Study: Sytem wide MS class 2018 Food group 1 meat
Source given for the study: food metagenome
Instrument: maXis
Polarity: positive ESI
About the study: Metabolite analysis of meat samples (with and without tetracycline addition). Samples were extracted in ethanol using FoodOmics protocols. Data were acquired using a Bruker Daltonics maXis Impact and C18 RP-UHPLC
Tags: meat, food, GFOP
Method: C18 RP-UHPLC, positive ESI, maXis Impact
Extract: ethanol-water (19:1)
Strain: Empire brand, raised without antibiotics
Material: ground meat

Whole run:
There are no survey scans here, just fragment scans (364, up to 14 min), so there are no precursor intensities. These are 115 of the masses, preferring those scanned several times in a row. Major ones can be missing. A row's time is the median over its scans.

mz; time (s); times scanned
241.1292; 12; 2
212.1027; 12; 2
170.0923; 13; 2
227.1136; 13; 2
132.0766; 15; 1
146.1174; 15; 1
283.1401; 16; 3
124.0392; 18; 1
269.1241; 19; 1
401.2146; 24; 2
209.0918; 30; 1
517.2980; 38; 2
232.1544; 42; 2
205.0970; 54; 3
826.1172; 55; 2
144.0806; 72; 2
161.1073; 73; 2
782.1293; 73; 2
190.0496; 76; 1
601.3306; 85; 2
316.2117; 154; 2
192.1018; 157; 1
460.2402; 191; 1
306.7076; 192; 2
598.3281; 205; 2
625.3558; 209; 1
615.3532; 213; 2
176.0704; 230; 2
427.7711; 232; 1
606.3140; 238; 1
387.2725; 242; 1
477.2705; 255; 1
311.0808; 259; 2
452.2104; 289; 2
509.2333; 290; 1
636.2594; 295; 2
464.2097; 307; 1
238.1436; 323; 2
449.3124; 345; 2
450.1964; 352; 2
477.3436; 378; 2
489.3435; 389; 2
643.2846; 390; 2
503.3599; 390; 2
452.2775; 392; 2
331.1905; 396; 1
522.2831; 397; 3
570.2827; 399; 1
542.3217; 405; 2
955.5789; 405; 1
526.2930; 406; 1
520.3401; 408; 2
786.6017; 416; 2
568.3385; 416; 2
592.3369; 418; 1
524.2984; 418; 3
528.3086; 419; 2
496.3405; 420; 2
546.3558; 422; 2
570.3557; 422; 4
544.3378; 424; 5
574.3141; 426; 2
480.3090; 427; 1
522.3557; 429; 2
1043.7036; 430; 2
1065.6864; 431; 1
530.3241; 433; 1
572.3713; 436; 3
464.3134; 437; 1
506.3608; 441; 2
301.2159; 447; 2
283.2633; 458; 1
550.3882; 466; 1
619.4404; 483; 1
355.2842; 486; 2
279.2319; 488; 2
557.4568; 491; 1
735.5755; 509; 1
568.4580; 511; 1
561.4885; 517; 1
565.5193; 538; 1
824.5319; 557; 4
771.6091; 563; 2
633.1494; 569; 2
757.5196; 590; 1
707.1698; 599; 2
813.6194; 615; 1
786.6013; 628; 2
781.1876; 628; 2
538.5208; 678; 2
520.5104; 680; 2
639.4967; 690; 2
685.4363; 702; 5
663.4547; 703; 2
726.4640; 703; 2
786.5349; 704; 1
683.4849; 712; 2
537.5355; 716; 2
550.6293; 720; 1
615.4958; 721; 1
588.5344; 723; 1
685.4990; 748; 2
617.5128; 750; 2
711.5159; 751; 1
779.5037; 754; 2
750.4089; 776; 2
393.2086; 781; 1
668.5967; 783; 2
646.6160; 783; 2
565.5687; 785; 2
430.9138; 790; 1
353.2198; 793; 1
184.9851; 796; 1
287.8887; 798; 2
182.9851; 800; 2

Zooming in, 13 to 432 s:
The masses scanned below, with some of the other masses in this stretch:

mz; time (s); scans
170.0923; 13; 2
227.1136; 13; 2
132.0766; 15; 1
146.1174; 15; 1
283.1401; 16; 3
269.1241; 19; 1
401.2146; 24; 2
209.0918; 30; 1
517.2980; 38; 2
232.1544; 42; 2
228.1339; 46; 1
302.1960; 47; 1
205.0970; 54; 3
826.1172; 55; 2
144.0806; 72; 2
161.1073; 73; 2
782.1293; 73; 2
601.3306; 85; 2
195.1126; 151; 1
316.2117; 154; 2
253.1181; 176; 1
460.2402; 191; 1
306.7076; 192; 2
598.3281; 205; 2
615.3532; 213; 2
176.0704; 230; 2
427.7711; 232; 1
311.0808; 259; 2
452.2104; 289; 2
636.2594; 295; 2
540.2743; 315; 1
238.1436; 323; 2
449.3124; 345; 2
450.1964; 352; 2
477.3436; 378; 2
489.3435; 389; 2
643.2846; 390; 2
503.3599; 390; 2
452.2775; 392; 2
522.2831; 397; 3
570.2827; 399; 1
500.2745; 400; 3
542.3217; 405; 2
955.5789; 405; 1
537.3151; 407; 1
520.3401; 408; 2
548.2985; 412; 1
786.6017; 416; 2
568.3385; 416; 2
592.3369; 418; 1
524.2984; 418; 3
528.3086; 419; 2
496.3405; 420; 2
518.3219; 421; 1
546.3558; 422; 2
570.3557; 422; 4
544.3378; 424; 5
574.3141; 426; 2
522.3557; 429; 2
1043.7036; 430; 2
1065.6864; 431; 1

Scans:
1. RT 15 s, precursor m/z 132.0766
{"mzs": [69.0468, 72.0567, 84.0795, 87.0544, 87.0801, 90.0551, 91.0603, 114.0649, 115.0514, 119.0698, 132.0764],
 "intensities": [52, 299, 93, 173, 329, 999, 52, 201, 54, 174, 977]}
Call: Ion C4H10N3O2+, likely [M+H]+ of C4H9N3O2; structure open. (p = 0.92). Class: Carboxylic acids and derivatives. This scan alone may not settle the call.
Peak formulas, by exact mass: 132.0764 = precursor; 90.0551 = C3H8NO2+ (CH2N2 lost); 87.0544 = C3H7N2O+ (CH3NO lost)
Structure candidates for C4H9N3O2 [M+H]+, most likely first: Creatine, CN(CC(=O)O)C(=N)N, p=0.40; 2-carbamimidamidopropanoic acid, CC(NC(=N)N)C(=O)O, p=0.09; 2-[[(E)-aminomethylideneamino]-methylamino]acetic acid, CN(CC(=O)O)N=CN, p=0.03; not listed, p=0.48

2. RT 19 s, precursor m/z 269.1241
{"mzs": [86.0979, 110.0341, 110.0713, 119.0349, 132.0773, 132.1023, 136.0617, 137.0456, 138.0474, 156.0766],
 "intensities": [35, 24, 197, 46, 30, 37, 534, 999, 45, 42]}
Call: Tentatively N-Acetyl-L-carnosine, CC(=O)NCCC(=O)NC(Cc1cnc[nH]1)C(=O)O or a related isomer (C11H16N4O4, [M+H]+). (p = 0.56). Class: Peptidomimetics. This scan alone may not settle the call.
Peak formulas, by exact mass: 156.0766 = C6H10N3O2+; 137.0456 = C5H5N4O+; 110.0713 = C5H8N3+
Structure candidates for C11H16N4O4 [M+H]+, most likely first: N-Acetyl-L-carnosine, CC(=O)NCCC(=O)NC(Cc1cnc[nH]1)C(=O)O, p=0.40; not listed, p=0.60

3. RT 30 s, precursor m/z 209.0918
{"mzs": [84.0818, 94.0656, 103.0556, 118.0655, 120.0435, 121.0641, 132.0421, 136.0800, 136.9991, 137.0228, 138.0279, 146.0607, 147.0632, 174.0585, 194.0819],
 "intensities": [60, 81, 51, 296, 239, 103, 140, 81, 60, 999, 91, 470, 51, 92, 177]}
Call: Ion C10H13N2O3+, likely [M+H]+ of C10H12N2O3; structure open. (p = 0.81).
Peak formulas, by exact mass: 146.0607 = C9H8NO+ (CH5NO2 lost); 137.0228 = C7H5O3+ (C3H8N2 lost); 121.0641 = C8H9O+ (C2H4N2O2 lost); 120.0435 = C7H6NO+ (C3H7NO2 lost); 118.0655 = C8H8N+ (C2H5NO3 lost); 94.0656 = C6H8N+; 84.0818 = C5H10N+
Structure candidates for C10H12N2O3 [M+H]+, most likely first: Kynurenine, Nc1ccccc1C(=O)CC(N)C(=O)O, p=0.34; not listed, p=0.66

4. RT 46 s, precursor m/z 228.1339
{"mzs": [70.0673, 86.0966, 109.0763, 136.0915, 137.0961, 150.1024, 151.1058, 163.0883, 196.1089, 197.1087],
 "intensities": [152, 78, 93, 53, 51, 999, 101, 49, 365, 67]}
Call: Losses from the precursor: CH4O to 196.1089. Formula candidates: C10H18N3O3+, score 0.57. Top candidate: [M+H]+ of C10H17N3O3. Assuming C10H18N3O3+: peaks explained: 196.1089 C9H14N3O2+, 150.1024 C8H12N3+, 137.0961 C9H13O+, 109.0763 C6H9N2+, 86.0966 C5H12N+. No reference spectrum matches.

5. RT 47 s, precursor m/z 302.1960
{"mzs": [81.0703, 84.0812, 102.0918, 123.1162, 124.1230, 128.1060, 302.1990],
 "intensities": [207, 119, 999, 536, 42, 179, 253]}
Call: [M+H]+ of C15H27NO5; best candidate, uncertain: CC1(C)CC(OC(=O)CCC(=O)O)CC(C)(C)N1CCO. (p = 0.65).
Peak formulas, by exact mass: 302.1990 = precursor; 123.1162 = C9H15+; 102.0918 = C5H12NO+; 84.0812 = C5H10N+; 81.0703 = C6H9+
Structure candidates for C15H27NO5 [M+H]+, most likely first: CC1(C)CC(OC(=O)CCC(=O)O)CC(C)(C)N1CCO, p=0.65; CC1(C)CC(O)CC(C)(C)N1CCOC(=O)CCC(=O)O, p=0.05; CCON1C(C)(C)CC(OC(=O)CCC(=O)O)CC1(C)C, p=0.04; CC(O)N1C(C)(C)CC(OC(=O)CCC(=O)O)CC1(C)C, p=0.03; not listed, p=0.23

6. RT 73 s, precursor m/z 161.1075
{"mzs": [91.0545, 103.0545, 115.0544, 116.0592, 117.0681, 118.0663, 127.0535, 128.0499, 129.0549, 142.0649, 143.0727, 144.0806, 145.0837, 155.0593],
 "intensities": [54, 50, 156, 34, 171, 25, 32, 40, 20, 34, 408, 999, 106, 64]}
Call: [M+H]+ of C10H12N2, probably Tryptamine, NCCc1c[nH]c2ccccc12. (p = 0.83). Class: Indoles and derivatives.
Peak formulas, by exact mass: 144.0806 = C10H10N+ (NH3 lost); 143.0727 = C10H9N+•; 115.0544 = C9H7+ (CH6N2 lost); 103.0545 = C8H7+ (C2H6N2 lost); 91.0545 = C7H7+ (C3H6N2 lost)
Structure candidates for C10H12N2 [M+H]+, most likely first: Tryptamine, NCCc1c[nH]c2ccccc12, p=0.83; not listed, p=0.17

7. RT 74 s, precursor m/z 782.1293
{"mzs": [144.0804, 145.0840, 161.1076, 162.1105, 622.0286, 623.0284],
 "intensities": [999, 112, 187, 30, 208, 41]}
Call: By mass alone: 161.1076 C10H13N2+, 144.0804 C10H10N+. Formula: undetermined. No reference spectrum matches.

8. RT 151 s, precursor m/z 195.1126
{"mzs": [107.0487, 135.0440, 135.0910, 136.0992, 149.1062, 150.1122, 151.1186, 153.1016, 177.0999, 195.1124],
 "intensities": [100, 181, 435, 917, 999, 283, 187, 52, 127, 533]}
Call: Ion C10H15N2O2+, likely [M+H]+ of C10H14N2O2; structure open.

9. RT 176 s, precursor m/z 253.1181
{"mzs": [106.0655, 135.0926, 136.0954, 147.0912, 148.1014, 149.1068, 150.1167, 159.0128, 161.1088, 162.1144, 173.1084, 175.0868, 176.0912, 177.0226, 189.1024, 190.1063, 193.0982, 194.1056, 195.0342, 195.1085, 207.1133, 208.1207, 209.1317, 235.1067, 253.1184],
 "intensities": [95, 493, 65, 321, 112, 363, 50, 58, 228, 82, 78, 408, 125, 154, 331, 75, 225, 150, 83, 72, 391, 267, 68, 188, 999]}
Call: [M+H]+ of C12H16N2O4; best candidate, uncertain: 3-ethyl-2,5-pyrazinedipropanoic acid, CCc1nc(CCC(=O)O)cnc1CCC(=O)O. (p = 0.56).
Peak formulas, by exact mass: 253.1184 = precursor; 208.1207 = C11H16N2O2+•; 207.1133 = C11H15N2O2+ (CH2O2 lost); 194.1056 = C10H14N2O2+•; 193.0982 = C10H13N2O2+ (C2H4O2 lost); 189.1024 = C11H13N2O+ (CH2O2 + H2O lost); 175.0868 = C10H11N2O+ (C2H6O3 lost); 173.1084 = C11H13N2+ (CH4O4 lost); 149.1068 = C9H13N2+; 147.0912 = C9H11N2+; 135.0926 = C8H11N2+; 106.0655 = C7H8N+
Structure candidates for C12H16N2O4 [M+H]+, most likely first: 3-ethyl-2,5-pyrazinedipropanoic acid, CCc1nc(CCC(=O)O)cnc1CCC(=O)O, p=0.56; Cc1nc(CCC(=O)O)c(C)nc1CCC(=O)O, p=0.11; not listed, p=0.33

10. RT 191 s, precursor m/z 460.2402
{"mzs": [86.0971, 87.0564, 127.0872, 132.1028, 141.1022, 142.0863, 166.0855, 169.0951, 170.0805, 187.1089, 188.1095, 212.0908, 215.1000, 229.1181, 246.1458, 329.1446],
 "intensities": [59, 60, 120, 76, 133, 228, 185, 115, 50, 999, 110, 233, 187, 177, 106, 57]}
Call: By mass alone: 142.0863 C7H12NO2+, 141.1022 C7H13N2O+, 127.0872 C6H11N2O+, 86.0971 C5H12N+. Formula: undetermined. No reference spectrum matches.

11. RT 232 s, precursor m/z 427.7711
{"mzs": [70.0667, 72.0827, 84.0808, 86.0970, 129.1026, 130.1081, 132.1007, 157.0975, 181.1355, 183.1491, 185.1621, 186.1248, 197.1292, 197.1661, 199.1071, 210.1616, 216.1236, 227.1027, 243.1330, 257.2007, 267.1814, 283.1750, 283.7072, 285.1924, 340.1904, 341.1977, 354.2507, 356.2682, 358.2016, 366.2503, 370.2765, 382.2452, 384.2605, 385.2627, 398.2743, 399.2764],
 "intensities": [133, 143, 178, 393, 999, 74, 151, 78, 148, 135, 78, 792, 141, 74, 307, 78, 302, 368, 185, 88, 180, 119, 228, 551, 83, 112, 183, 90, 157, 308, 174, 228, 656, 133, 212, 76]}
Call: By mass alone: 157.0975 C7H13N2O2+, 129.1026 C6H13N2O+, 86.0970 C5H12N+, 84.0808 C5H10N+. Formula: undetermined. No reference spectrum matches.

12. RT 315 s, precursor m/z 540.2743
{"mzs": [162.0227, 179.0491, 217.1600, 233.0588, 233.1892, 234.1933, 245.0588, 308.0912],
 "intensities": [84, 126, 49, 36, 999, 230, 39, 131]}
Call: Ion C26H42N3O7S+, likely [M+H]+ of C26H41N3O7S; structure open. (p = 0.70). Class: Carboxylic acids and derivatives.
Peak formulas, by exact mass: 308.0912 = C10H18N3O6S+; 162.0227 = C5H8NO3S+

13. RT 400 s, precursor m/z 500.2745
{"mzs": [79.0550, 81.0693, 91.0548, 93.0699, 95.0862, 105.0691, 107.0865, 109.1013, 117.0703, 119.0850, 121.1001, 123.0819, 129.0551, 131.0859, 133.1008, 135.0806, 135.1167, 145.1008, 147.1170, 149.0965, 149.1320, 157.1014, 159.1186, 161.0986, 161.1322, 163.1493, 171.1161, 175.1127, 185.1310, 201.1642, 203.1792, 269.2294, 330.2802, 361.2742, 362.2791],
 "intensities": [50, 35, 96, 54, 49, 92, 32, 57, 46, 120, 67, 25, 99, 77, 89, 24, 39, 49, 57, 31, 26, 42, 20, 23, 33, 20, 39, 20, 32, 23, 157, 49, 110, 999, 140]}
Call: Probably LPE 18:2, C23H44NO7P, as [M+Na]+. This scan alone may not settle the call. (p = 0.78).
Peak formulas, by exact mass: 330.2802 = C22H36NO+; 203.1792 = C15H23+; 157.1014 = C12H13+; 147.1170 = C11H15+; 145.1008 = C11H13+; 133.1008 = C10H13+; 131.0859 = C10H11+; 129.0551 = C6H9O3+; 119.0850 = C9H11+; 117.0703 = C9H9+; 109.1013 = C8H13+; 105.0691 = C8H9+; 95.0862 = C7H11+; 93.0699 = C7H9+; 91.0548 = C7H7+; 79.0550 = C6H7+

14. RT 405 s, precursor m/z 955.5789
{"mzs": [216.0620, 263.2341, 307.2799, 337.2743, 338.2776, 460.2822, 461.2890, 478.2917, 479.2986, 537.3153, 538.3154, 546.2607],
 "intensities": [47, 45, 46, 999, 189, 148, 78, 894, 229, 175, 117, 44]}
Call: Appears at about the same time as scan 13, and together they fit one molecule, C23H44NO7P, as [M+Na]+ there and [2M+H]+ here. That would make the ion C46H89N2O14P2+.
Peak formulas, by exact mass: 546.2607 = C22H46NO10P2+; 538.3154 = C25H49NO9P+; 460.2822 = C23H43NO6P+; 337.2743 = C21H37O3+; 263.2341 = C13H31N2O3+

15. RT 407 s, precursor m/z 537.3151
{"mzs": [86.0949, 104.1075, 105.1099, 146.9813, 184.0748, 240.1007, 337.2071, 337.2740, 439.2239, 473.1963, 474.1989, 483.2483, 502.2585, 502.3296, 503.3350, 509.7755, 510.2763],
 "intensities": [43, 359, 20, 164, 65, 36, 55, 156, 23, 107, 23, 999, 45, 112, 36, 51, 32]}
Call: The ion is C26H46N2NaO8+. This scan alone may not settle the call. Some main peaks are unassigned, so the spectrum may be mixed.

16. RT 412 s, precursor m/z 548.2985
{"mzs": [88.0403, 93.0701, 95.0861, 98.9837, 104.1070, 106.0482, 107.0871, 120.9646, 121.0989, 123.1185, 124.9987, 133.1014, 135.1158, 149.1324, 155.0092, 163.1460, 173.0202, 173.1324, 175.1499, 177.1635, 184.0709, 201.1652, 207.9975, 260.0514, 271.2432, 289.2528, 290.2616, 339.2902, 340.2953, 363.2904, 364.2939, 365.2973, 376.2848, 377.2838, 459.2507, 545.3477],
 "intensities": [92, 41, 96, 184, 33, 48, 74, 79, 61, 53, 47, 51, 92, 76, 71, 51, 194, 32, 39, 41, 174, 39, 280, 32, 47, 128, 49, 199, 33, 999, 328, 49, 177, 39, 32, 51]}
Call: Tentatively the lipid LPS 20:3 (C26H46NO9P, [M+H]+). (p = 0.66).
Peak formulas, by exact mass: 376.2848 = C23H38NO3+; 363.2904 = C23H39O3+; 339.2902 = C21H39O3+; 289.2528 = C20H33O+; 271.2432 = C20H31+; 177.1635 = C13H21+; 173.0202 = C3H10O6P+; 149.1324 = C11H17+; 133.1014 = C10H13+; 98.9837 = H4O4P+; 95.0861 = C7H11+; 93.0701 = C7H9+; 88.0403 = C3H6NO2+

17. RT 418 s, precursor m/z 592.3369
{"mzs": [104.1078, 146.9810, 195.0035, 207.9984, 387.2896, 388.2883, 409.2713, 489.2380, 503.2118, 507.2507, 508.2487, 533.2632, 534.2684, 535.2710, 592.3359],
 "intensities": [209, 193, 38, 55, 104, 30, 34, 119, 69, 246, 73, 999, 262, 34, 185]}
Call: Tentatively the lipid LPC 22:5 (C30H52NO7P, [M+Na]+). (p = 0.54).
Peak formulas, by exact mass: 592.3359 = precursor; 533.2632 = C27H43NaO7P+ (C3H9N lost); 489.2380 = C25H39NaO6P+; 387.2896 = C25H39O3+; 207.9984 = C3H8NNaO6P+; 146.9810 = C2H5NaO4P+; 104.1078 = C5H14NO+

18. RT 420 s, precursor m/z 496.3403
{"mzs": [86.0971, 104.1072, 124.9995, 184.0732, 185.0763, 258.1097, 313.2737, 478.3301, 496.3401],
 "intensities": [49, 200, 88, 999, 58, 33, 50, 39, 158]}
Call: Level 3: LPC 16:0 | C24H50NO7P | [M+H]+.
Peak formulas, by exact mass: 496.3401 = precursor; 313.2737 = C19H37O3+; 184.0732 = C5H15NO4P+; 124.9995 = C2H6O4P+; 104.1072 = C5H14NO+; 86.0971 = C5H12N+

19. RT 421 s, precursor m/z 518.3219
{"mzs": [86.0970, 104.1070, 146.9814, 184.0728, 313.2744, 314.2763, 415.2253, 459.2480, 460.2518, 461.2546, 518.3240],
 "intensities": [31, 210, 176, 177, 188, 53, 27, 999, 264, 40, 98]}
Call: Comes out with scan 18, and together they fit one molecule, C24H50NO7P, as [M+H]+ there and [M+Na]+ here. C24H50NO7P, [M+Na]+: LPC 16:0 or an isomer (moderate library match). Belongs to lysophosphatidylcholine.
Peak formulas, by exact mass: 518.3240 = precursor; 459.2480 = C21H41NaO7P+ (C3H9N lost); 313.2744 = C19H37O3+; 146.9814 = C2H5NaO4P+; 104.1070 = C5H14NO+; 86.0970 = C5H12N+

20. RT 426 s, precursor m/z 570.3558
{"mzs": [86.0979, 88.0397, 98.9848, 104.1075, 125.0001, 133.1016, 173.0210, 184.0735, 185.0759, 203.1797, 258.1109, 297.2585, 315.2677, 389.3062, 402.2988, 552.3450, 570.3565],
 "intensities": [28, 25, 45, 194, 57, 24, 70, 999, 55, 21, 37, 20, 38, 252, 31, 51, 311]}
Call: Elutes with scan 17, and the two masses fit one molecule, C30H52NO7P, as [M+Na]+ there and [M+H]+ here. [M+H]+ of LPC 22:5, C30H52NO7P (rule-based lipid annotation). Double-bond position and branching are not determined.
Peak formulas, by exact mass: 570.3565 = precursor; 552.3450 = C30H51NO6P+ (H2O lost); 389.3062 = C25H41O3+; 184.0735 = C5H15NO4P+; 173.0210 = C3H10O6P+; 125.0001 = C2H6O4P+; 104.1075 = C5H14NO+; 98.9848 = H4O4P+

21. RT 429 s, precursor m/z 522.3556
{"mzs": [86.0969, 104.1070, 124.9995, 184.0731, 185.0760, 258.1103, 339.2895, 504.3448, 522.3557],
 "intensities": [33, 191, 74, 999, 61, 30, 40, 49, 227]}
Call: [M+H]+ of LPC 18:1, C26H52NO7P (rule-based lipid annotation). Double-bond position and branching are not determined.
Peak formulas, by exact mass: 522.3557 = precursor; 504.3448 = C26H51NO6P+ (H2O lost); 184.0731 = C5H15NO4P+; 124.9995 = C2H6O4P+; 104.1070 = C5H14NO+

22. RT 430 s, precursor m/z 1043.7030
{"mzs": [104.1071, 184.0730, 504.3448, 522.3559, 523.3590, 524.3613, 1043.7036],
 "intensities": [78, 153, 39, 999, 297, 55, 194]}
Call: Elutes with scan 21, and the two masses fit one molecule, C26H52NO7P, as [M+H]+ there and [2M+H]+ here. So this ion is probably C52H105N2O14P2+.

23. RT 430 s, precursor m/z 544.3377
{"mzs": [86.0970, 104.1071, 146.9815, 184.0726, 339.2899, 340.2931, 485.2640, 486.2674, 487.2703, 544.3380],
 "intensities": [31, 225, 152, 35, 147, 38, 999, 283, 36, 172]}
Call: Ion C26H52NNaO7P+, likely [M+Na]+ of C26H52NO7P; structure open. (p = 0.99). Class: Glycerophospholipids.
Peak formulas, by exact mass: 544.3380 = precursor; 485.2640 = C23H43NaO7P+ (C3H9N lost); 339.2899 = C21H39O3+; 146.9815 = C2H5NaO4P+; 104.1071 = C5H14NO+

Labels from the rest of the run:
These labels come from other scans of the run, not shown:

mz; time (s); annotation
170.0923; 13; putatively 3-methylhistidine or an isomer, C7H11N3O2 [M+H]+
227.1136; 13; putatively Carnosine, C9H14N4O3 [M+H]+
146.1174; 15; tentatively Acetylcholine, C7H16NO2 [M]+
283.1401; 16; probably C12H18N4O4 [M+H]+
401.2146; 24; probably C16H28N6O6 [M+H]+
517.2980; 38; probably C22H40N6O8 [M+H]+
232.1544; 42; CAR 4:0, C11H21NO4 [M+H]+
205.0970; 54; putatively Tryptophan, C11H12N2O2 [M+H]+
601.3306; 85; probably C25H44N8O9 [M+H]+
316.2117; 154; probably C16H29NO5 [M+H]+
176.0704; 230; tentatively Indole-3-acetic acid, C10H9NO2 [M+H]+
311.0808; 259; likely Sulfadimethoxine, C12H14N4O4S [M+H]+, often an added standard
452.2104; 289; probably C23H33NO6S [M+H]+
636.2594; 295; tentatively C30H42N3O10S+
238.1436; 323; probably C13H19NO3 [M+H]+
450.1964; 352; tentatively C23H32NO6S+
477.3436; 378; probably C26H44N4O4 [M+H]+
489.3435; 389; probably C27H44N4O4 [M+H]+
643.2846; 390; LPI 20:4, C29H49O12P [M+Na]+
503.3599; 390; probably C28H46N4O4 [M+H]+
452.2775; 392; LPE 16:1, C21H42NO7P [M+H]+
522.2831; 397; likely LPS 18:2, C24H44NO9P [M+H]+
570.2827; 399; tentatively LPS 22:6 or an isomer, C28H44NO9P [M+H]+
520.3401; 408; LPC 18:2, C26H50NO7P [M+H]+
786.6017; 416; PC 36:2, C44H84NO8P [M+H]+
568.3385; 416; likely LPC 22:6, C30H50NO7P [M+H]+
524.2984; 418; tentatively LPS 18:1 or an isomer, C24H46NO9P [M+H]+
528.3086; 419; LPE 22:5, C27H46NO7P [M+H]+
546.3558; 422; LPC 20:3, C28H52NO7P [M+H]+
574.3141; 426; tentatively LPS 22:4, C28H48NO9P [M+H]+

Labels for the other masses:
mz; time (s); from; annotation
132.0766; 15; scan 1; probably C4H9N3O2 [M+H]+
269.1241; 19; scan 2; tentatively N-Acetyl-L-carnosine or an isomer, C11H16N4O4 [M+H]+
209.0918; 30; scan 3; probably C10H12N2O3 [M+H]+
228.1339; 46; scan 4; no label
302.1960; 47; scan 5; tentatively CC1(C)CC(OC(=O)CCC(=O)O)CC(C)(C)N1CCO, C15H27NO5 [M+H]+, usually a lab contaminant
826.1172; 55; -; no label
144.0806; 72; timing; probably [M+H-NH3]+ of the molecule that gives 161.1073 (likely Tryptamine)
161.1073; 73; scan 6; likely Tryptamine, C10H12N2 [M+H]+
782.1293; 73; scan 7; no label
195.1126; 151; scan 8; probably C10H14N2O2 [M+H]+
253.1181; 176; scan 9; tentatively 3-ethyl-2,5-pyrazinedipropanoic acid, C12H16N2O4 [M+H]+
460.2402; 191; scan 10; no label
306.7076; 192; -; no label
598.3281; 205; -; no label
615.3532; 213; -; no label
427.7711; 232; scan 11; no label
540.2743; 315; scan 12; probably C26H41N3O7S [M+H]+
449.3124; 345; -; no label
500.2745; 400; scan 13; likely LPE 18:2, C23H44NO7P [M+Na]+
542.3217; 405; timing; probably [M+Na]+ of the molecule that gives 520.3401 (LPC 18:2)
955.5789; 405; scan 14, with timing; probably [2M+H]+ of the molecule that gives 500.2745 (likely LPE 18:2)
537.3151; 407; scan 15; probably C26H46N2NaO8+ (the spectrum may be mixed)
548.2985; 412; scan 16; tentatively LPS 20:3, C26H46NO9P [M+H]+
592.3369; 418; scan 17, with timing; probably [M+Na]+ of the molecule that gives 570.3557 (LPC 22:5)
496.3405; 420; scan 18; LPC 16:0, C24H50NO7P [M+H]+
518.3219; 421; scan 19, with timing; probably [M+Na]+ of the molecule that gives 496.3405 (LPC 16:0)
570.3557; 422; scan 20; LPC 22:5, C30H52NO7P [M+H]+
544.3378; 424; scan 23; probably C26H52NO7P [M+Na]+
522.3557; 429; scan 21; LPC 18:1, C26H52NO7P [M+H]+
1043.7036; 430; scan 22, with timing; probably [2M+H]+ of the molecule that gives 522.3557 (LPC 18:1)
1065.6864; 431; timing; probably [2M+Na]+ of the molecule that gives 522.3557 (LPC 18:1)

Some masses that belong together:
- At 73 s, 2 masses probably come from one molecule, likely Tryptamine (C10H12N2): 161.1073 [M+H]+ and 144.0806 [M+H-NH3]+.
- At 400 s, 2 masses probably come from one molecule, likely LPE 18:2 (C23H44NO7P): 500.2745 [M+Na]+ and 955.5789 [2M+H]+.
- At 408 s, 2 masses probably come from one molecule, LPC 18:2 (C26H50NO7P): 520.3401 [M+H]+ and 542.3217 [M+Na]+.
- At 420 s, 2 masses probably come from one molecule, LPC 16:0 (C24H50NO7P): 496.3405 [M+H]+ and 518.3219 [M+Na]+.
- At 422 s, 2 masses probably come from one molecule, LPC 22:5 (C30H52NO7P): 570.3557 [M+H]+ and 592.3369 [M+Na]+.
- At 429 s, 3 masses probably come from one molecule, LPC 18:1 (C26H52NO7P): 522.3557 [M+H]+, 1043.7036 [2M+H]+ and 1065.6864 [2M+Na]+.